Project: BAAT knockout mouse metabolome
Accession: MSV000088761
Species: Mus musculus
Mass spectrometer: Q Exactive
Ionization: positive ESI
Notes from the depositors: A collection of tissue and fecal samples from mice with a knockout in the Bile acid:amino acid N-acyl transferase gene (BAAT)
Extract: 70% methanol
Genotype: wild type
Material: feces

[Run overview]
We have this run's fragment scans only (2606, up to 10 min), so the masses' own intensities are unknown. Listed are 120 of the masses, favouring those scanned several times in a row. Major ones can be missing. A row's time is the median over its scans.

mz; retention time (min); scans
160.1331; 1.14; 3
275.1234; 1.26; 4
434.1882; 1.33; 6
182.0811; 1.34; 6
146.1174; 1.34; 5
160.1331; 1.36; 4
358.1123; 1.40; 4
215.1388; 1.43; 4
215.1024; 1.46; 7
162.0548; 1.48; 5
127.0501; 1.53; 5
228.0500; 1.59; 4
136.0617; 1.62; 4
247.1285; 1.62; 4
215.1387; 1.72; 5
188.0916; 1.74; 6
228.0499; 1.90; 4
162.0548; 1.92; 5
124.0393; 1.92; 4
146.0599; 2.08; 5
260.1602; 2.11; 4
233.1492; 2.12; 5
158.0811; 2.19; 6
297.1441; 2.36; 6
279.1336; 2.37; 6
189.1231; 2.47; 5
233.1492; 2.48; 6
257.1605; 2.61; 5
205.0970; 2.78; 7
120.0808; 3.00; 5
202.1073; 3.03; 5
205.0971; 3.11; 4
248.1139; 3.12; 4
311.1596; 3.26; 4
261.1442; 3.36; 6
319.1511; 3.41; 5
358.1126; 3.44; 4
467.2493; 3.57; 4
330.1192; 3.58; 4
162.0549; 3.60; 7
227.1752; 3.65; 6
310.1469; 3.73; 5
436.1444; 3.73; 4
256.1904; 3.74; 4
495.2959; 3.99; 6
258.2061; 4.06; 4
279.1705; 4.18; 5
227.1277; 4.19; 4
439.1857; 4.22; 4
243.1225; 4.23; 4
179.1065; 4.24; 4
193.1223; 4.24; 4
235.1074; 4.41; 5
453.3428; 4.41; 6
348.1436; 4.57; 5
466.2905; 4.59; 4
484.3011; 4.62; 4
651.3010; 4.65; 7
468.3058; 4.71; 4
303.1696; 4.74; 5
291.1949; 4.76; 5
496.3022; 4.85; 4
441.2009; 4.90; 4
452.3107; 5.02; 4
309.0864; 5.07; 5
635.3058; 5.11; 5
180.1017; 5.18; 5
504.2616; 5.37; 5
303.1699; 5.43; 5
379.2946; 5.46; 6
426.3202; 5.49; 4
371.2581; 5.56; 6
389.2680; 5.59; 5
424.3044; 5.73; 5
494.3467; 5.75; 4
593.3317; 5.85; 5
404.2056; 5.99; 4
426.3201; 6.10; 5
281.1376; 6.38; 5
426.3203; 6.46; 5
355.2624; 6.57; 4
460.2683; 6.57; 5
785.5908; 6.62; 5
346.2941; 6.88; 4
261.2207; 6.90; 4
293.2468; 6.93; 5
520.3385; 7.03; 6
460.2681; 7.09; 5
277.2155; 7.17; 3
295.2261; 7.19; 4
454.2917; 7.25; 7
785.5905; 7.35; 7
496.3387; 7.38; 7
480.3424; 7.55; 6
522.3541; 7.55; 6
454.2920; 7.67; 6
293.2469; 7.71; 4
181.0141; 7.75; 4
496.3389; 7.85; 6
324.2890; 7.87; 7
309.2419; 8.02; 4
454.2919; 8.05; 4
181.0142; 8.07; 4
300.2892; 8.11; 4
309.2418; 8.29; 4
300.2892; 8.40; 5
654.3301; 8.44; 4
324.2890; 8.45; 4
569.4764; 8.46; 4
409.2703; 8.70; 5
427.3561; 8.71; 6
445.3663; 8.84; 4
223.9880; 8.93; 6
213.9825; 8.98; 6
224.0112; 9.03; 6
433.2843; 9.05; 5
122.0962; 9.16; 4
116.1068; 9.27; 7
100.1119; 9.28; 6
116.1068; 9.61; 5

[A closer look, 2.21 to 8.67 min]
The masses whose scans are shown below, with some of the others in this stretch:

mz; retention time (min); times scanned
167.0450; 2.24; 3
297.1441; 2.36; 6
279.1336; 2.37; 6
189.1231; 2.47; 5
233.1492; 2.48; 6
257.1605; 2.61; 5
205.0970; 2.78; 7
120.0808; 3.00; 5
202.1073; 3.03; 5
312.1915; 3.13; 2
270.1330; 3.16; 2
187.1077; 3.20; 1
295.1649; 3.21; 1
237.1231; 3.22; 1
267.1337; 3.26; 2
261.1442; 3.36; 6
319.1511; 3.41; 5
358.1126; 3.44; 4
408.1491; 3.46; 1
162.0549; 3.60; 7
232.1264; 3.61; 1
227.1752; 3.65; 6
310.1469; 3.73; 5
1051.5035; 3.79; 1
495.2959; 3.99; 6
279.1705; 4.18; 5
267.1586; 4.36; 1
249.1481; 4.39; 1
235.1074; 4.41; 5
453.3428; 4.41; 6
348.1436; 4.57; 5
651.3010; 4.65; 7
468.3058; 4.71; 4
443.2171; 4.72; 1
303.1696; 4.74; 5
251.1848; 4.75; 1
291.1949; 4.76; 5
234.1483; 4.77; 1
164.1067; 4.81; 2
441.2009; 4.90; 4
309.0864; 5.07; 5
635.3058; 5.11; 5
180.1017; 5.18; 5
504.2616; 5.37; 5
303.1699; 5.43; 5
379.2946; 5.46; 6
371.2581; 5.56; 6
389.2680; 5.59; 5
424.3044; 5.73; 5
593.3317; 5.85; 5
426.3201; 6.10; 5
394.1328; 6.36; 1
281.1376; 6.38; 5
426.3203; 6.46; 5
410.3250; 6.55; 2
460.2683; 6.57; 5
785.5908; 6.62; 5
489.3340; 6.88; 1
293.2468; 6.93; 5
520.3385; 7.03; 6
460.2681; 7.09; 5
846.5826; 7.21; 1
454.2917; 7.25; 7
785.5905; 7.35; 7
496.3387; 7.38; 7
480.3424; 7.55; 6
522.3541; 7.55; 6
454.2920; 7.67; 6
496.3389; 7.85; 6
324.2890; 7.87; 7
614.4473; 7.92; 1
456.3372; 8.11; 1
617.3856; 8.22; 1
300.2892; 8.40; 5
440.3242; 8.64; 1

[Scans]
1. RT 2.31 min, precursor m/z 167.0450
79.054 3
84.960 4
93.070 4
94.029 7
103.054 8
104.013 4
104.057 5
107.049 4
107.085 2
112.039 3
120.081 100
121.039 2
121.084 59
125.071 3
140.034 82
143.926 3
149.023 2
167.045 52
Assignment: Losses from the precursor: HCN to 140.034. Ion formula probably C7H7N2O3+. Some main peaks are unassigned, so the spectrum may be mixed.

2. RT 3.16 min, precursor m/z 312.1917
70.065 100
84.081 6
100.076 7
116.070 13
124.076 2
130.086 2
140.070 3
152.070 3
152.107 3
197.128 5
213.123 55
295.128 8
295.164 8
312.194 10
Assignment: Fragments: 295.164 C15H23N2O4+, 213.123 C10H17N2O3+, 116.070 C5H10NO2+, 100.076 C5H10NO+, 84.081 C5H10N+, 70.065 C4H8N+. Ion C15H26N3O4+, likely [M+H]+ of C15H25N3O4; structure open. Likely class: Carboxylic acids and derivatives.
Candidates for C15H25N3O4 [M+H]+, with the chance of each: NCCCCC(=O)N1CCCC1C(=O)N1CCCC1C(=O)O (in silico) 0.16; Val-pro-pro, CC(C)C(N)C(=O)N1CCCC1C(=O)N1CCCC1C(=O)O 0.08; none of these 0.76

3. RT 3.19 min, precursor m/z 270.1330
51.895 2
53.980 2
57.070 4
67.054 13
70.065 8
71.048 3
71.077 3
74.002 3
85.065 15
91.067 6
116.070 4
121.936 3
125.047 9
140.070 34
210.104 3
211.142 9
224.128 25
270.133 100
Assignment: Ion C13H20NO5+, likely [M+H]+ of C13H19NO5; structure open.

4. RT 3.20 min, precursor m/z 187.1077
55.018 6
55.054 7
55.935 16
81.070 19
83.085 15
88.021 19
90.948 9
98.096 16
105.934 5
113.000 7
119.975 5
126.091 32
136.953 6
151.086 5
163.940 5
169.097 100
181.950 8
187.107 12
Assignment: Ion C8H15N2O3+, likely [M+H]+ of C8H14N2O3; structure open.
Candidates for C8H14N2O3 [M+H]+, with the chance of each: 4-(5-methyl-2-oxoimidazolidin-4-yl)butanoic acid, CC1NC(=O)NC1CCCC(=O)O 0.35; 5-(2-oxoimidazolidin-4-yl)pentanoic acid, O=C(O)CCCCC1CNC(=O)N1 0.04; none of these 0.61

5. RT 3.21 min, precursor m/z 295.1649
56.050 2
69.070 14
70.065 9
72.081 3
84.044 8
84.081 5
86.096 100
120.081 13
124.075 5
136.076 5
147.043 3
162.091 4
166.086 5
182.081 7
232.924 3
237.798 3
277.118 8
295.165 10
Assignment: Elutes with scan 2, and together they fit one molecule, C15H25N3O4, as [M+H]+ there and [M+H-NH3]+ here. Without that clue: [M+H]+ of C15H22N2O4; a weak lead is H-Leu-Tyr-OH, CC(C)CC(N)C(=O)NC(Cc1ccc(O)cc1)C(=O)O or something close to it. Likely class: Carboxylic acids and derivatives.

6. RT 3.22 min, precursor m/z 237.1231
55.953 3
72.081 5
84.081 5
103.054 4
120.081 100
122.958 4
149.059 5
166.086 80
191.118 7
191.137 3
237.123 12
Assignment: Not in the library, but it fragments like Glycyl-L-phenylalanine (NCC(=O)NC(Cc1ccccc1)C(=O)O) offset by +14.0157 = +CH2. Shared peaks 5, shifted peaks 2. Likely C12H16N2O3, observed as [M+H]+. Likely change: one more CH2 (methylated form or homolog). The link is tentative.

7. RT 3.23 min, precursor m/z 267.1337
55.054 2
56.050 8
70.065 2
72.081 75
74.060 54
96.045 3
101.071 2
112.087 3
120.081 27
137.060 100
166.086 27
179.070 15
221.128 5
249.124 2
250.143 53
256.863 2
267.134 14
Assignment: Assigned product ions: 137.060 C8H9O2+, 120.081 C8H10N+, 74.060 C3H8NO+, 72.081 C4H10N+. Ion formula probably C13H19N2O4+.

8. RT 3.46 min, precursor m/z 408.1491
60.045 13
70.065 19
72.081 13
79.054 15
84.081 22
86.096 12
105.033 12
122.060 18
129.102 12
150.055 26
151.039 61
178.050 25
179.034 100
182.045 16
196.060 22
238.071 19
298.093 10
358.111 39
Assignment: Ion C16H26NO11+, likely [M+H]+ of C16H25NO11; structure open. Likely class: Organooxygen compounds.
Candidates for C16H25NO11 [M+H]+, with the chance of each: COC1(C(=O)O)CC(O)C(NC(C)=O)C(C(OC(C)=O)C(O)COC(C)=O)O1 (in silico) 0.07; COC1(C(=O)O)CC(OC(C)=O)C(NC(C)=O)C(C(O)C(O)COC(C)=O)O1 0.03; none of these 0.90

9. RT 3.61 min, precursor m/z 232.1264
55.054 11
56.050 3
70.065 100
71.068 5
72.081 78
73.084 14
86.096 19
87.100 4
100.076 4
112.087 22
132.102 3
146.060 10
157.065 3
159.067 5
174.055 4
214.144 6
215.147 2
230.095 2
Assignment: Small ions: 72.081 C4H10N+. Formula: undetermined. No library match.

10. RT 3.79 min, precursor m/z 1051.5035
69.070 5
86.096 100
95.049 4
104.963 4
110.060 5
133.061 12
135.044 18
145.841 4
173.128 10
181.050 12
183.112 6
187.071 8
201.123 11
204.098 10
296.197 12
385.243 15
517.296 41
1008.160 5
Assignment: Small ions: 86.096 C5H12N+, 69.070 C5H9+. Commonly read as 86.096 (leucine or isoleucine immonium), though other structures fit. Formula: undetermined. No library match.

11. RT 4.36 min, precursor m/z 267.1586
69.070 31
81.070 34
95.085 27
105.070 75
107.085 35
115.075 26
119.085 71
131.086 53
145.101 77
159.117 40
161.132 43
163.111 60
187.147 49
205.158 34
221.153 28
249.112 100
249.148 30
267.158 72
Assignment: Losses from the precursor: H2O to 249.148, CH2O2 to 221.153. Composition C15H23O4+; not identified further.

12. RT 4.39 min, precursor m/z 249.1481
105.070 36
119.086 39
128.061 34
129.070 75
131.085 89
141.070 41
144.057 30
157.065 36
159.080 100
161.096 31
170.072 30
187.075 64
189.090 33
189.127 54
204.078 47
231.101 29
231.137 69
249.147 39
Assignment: Losses from the precursor: H2O to 231.137, C2H4O2 to 189.127. Composition C15H21O3+; not identified further. A better scan would help confirm this.

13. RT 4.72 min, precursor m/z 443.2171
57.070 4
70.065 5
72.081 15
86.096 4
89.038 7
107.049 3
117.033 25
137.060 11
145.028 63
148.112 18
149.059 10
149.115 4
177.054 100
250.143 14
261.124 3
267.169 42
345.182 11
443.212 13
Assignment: Fragments: 177.054 C10H9O3+, 145.028 C9H5O2+. Composition C24H31N2O6+; not identified further. Likely class: Cinnamic acids and derivatives.

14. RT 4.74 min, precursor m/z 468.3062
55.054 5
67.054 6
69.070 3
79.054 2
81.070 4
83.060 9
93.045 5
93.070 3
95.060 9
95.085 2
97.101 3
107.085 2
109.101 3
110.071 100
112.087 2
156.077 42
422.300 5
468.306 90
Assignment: Ion C24H42N3O6+, likely [M+H]+ of C24H41N3O6; structure open. Likely class: Carboxylic acids and derivatives.

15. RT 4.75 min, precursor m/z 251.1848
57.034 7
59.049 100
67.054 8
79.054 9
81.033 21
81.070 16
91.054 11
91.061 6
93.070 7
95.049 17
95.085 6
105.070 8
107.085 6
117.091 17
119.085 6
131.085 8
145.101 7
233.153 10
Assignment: Assigned ions: 81.033 C5H5O+, 59.049 C3H7O+. Ion C12H27O5+, likely [M+H]+ of C12H26O5; structure open. Likely class: Organooxygen compounds.
Candidates for C12H26O5 [M+H]+, with the chance of each: Tetrapropylene glycol, CC(O)COC(C)COC(C)COC(C)CO 0.45; CCC(O)OC(C)COCC(C)OC(O)CC 0.04; none of these 0.51

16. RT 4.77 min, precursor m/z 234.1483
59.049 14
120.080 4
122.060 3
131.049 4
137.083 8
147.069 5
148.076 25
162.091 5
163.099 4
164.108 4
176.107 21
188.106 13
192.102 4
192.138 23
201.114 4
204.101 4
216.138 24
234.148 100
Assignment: Composition C14H20NO2+; not identified further.

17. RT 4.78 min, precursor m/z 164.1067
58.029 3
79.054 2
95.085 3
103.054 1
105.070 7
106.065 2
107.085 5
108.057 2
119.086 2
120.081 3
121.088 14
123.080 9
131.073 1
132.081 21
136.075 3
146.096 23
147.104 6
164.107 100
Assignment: Peaks explained: 146.096 C10H12N+, 132.081 C9H10N+, 123.080 C8H11O+. Composition C10H14NO+; not identified further. Likely class: Benzene and substituted derivatives.

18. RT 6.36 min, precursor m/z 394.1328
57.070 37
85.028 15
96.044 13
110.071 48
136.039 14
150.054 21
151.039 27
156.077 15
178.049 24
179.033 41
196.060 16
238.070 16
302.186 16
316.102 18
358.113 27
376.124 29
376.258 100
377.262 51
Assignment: Assigned product ions: 179.033 C9H7O4+, 57.070 C4H9+. Composition C15H24NO11+; not identified further.

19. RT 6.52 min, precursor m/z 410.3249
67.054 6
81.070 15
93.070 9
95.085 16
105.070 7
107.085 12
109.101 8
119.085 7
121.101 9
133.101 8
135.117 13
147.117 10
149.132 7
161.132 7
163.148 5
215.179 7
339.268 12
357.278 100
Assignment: [M+NH4]+ of C24H40O4; probably Deoxycholic acid, CC(CCC(=O)O)C1CCC2C3CCC4CC(O)CCC4(C)C3CC(O)C12C or a near isomer. Likely class: Steroids and steroid derivatives.
Candidates for C24H40O4 [M+NH4]+, with the chance of each: Deoxycholic acid, CC(CCC(=O)O)C1CCC2C3CCC4CC(O)CCC4(C)C3CC(O)C12C 0.40; Hyodeoxycholic acid, CC(CCC(=O)O)C1CCC2C3CC(O)C4CC(O)CCC4(C)C3CCC12C 0.08; ChenoDeoxyCholic acid, CC(CCC(=O)O)C1CCC2C3C(O)CC4CC(O)CCC4(C)C3CCC12C 0.08; CC(CCC(=O)O)C1CCC2C3CCC4CC(O)CCC4(C)C3C(O)CC12C 0.04; 11beta,12beta-Dihydroxy-5beta-cholan-24-oic Acid, CC(CCC(=O)O)C1CCC2C3CCC4CCCCC4(C)C3C(O)C(O)C12C 0.04; none of these 0.36

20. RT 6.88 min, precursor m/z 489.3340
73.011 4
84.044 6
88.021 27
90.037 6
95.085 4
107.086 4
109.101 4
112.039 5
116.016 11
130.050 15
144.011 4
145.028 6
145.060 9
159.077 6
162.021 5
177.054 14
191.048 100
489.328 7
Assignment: Small ions: 145.060 C5H9N2O3+, 130.050 C5H8NO3+, 112.039 C5H6NO2+, 84.044 C4H6NO+. Ranked ion formulas (unconfirmed): C25H49N2O5S+ 0.24. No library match.

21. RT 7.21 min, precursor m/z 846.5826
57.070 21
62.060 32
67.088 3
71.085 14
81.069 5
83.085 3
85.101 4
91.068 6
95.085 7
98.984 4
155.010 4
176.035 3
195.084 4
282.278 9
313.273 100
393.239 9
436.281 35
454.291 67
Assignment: Small ions: 95.085 C7H11+, 71.085 C5H11+, 62.060 C2H8NO+, 57.070 C4H9+. Formula: undetermined. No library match.

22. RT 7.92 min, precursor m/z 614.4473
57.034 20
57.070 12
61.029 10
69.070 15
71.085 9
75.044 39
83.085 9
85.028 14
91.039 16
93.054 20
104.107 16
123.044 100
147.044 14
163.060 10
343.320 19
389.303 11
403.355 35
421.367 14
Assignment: Small ions: 123.044 C7H7O2+, 104.107 C5H14NO+, 93.054 C3H9O3+, 75.044 C3H7O2+, 57.034 C3H5O+. Commonly read as 104.107 (choline), though other structures fit. Formula: undetermined. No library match.

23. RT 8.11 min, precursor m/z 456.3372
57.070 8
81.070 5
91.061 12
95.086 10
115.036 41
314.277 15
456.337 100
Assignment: Ion C24H48NaO6+, likely [M+Na]+ of C24H48O6; structure open. What was isolated is the M+1 isotope of that ion.

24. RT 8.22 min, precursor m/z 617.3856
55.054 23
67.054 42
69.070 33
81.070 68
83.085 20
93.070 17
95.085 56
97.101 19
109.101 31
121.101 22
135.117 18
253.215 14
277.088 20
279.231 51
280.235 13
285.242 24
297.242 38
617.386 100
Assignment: Small ions: 109.101 C8H13+, 95.085 C7H11+, 81.070 C6H9+, 69.070 C5H9+, 67.054 C5H7+. Ranked ion formulas (unconfirmed): C36H57O6S+ 0.21. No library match.

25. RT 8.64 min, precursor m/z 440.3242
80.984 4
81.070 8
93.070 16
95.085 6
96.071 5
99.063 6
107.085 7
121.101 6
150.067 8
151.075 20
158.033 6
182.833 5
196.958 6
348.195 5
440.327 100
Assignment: Small ions: 121.101 C9H13+, 107.085 C8H11+, 95.085 C7H11+, 93.070 C7H9+, 81.070 C6H9+. Formula: undetermined. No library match.

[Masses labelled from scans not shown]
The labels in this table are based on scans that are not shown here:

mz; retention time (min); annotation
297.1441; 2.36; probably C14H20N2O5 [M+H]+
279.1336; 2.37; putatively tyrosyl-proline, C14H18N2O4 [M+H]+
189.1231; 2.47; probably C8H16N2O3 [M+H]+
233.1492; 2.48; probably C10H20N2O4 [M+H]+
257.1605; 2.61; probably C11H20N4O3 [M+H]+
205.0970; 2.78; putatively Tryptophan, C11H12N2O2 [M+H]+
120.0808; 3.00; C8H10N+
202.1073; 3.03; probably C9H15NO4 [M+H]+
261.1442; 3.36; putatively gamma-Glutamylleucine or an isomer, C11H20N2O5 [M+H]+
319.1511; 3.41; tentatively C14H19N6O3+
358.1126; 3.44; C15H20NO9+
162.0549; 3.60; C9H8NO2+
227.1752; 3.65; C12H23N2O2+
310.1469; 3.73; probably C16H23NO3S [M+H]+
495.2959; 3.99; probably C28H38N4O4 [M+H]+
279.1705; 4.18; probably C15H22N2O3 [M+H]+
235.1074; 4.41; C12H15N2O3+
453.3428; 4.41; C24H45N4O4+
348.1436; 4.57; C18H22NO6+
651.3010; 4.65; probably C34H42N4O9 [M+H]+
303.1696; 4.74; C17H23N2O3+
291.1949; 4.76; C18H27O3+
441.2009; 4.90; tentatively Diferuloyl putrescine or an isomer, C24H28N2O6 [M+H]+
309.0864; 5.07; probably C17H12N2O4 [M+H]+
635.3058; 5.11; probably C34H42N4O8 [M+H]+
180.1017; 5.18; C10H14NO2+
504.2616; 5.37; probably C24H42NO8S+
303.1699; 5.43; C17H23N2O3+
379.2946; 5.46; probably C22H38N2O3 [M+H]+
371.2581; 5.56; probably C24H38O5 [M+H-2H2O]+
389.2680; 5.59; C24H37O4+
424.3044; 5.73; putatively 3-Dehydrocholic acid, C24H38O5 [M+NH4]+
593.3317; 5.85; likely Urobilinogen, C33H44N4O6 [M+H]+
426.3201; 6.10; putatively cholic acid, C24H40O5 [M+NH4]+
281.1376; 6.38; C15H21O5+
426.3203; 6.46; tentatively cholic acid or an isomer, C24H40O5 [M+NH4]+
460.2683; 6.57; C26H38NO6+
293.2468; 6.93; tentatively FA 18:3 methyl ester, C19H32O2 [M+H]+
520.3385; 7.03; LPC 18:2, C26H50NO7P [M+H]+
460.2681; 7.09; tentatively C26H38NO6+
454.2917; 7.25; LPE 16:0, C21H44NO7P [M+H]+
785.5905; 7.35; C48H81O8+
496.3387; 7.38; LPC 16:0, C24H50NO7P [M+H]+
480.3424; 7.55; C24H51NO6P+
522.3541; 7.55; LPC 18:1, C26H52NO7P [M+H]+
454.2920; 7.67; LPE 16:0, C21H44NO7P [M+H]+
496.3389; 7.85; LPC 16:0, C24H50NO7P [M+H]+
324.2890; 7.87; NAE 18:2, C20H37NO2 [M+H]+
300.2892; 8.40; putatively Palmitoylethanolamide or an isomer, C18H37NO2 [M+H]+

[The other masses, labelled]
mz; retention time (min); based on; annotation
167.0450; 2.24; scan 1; tentatively C7H7N2O3+ (the spectrum may be mixed)
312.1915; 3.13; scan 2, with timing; probably [M+NH4]+ of the molecule that gives 295.1649 (tentatively H-Leu-Tyr-OH or an isomer)
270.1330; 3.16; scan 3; probably C13H19NO5 [M+H]+
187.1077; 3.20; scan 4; probably C8H14N2O3 [M+H]+
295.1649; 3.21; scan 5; tentatively H-Leu-Tyr-OH or an isomer, C15H22N2O4 [M+H]+
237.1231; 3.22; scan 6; probably C12H16N2O3 [M+H]+
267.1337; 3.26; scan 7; tentatively C13H19N2O4+
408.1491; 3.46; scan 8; probably C16H25NO11 [M+H]+
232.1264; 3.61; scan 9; no label
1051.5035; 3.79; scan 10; no label
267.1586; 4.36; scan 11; C15H23O4+
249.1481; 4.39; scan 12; probably C15H21O3+
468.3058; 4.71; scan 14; probably C24H41N3O6 [M+H]+
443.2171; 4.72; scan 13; C24H31N2O6+
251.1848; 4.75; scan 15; probably C12H26O5 [M+H]+
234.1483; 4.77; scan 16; C14H20NO2+
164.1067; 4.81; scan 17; C10H14NO+
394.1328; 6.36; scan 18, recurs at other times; C15H24NO11+ (perhaps background, or a peak's tail)
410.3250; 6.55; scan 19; likely Deoxycholic acid or an isomer, C24H40O4 [M+NH4]+
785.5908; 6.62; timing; probably [2M+H]+ of the molecule that gives 410.3250 (likely Deoxycholic acid or an isomer)
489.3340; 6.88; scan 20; no label
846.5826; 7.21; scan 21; no label
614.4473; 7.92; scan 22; no label
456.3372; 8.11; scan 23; perhaps an isotope peak of C24H48NaO6+
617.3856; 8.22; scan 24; no label
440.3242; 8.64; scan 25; no label

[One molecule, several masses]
- At 3.21 min, 2 masses probably come from one molecule, tentatively H-Leu-Tyr-OH or an isomer (C15H22N2O4): 295.1649 [M+H]+ and 312.1915 [M+NH4]+.
- At 6.55 min, 2 masses probably come from one molecule, likely Deoxycholic acid or an isomer (C24H40O4): 410.3250 [M+NH4]+ and 785.5908 [2M+H]+.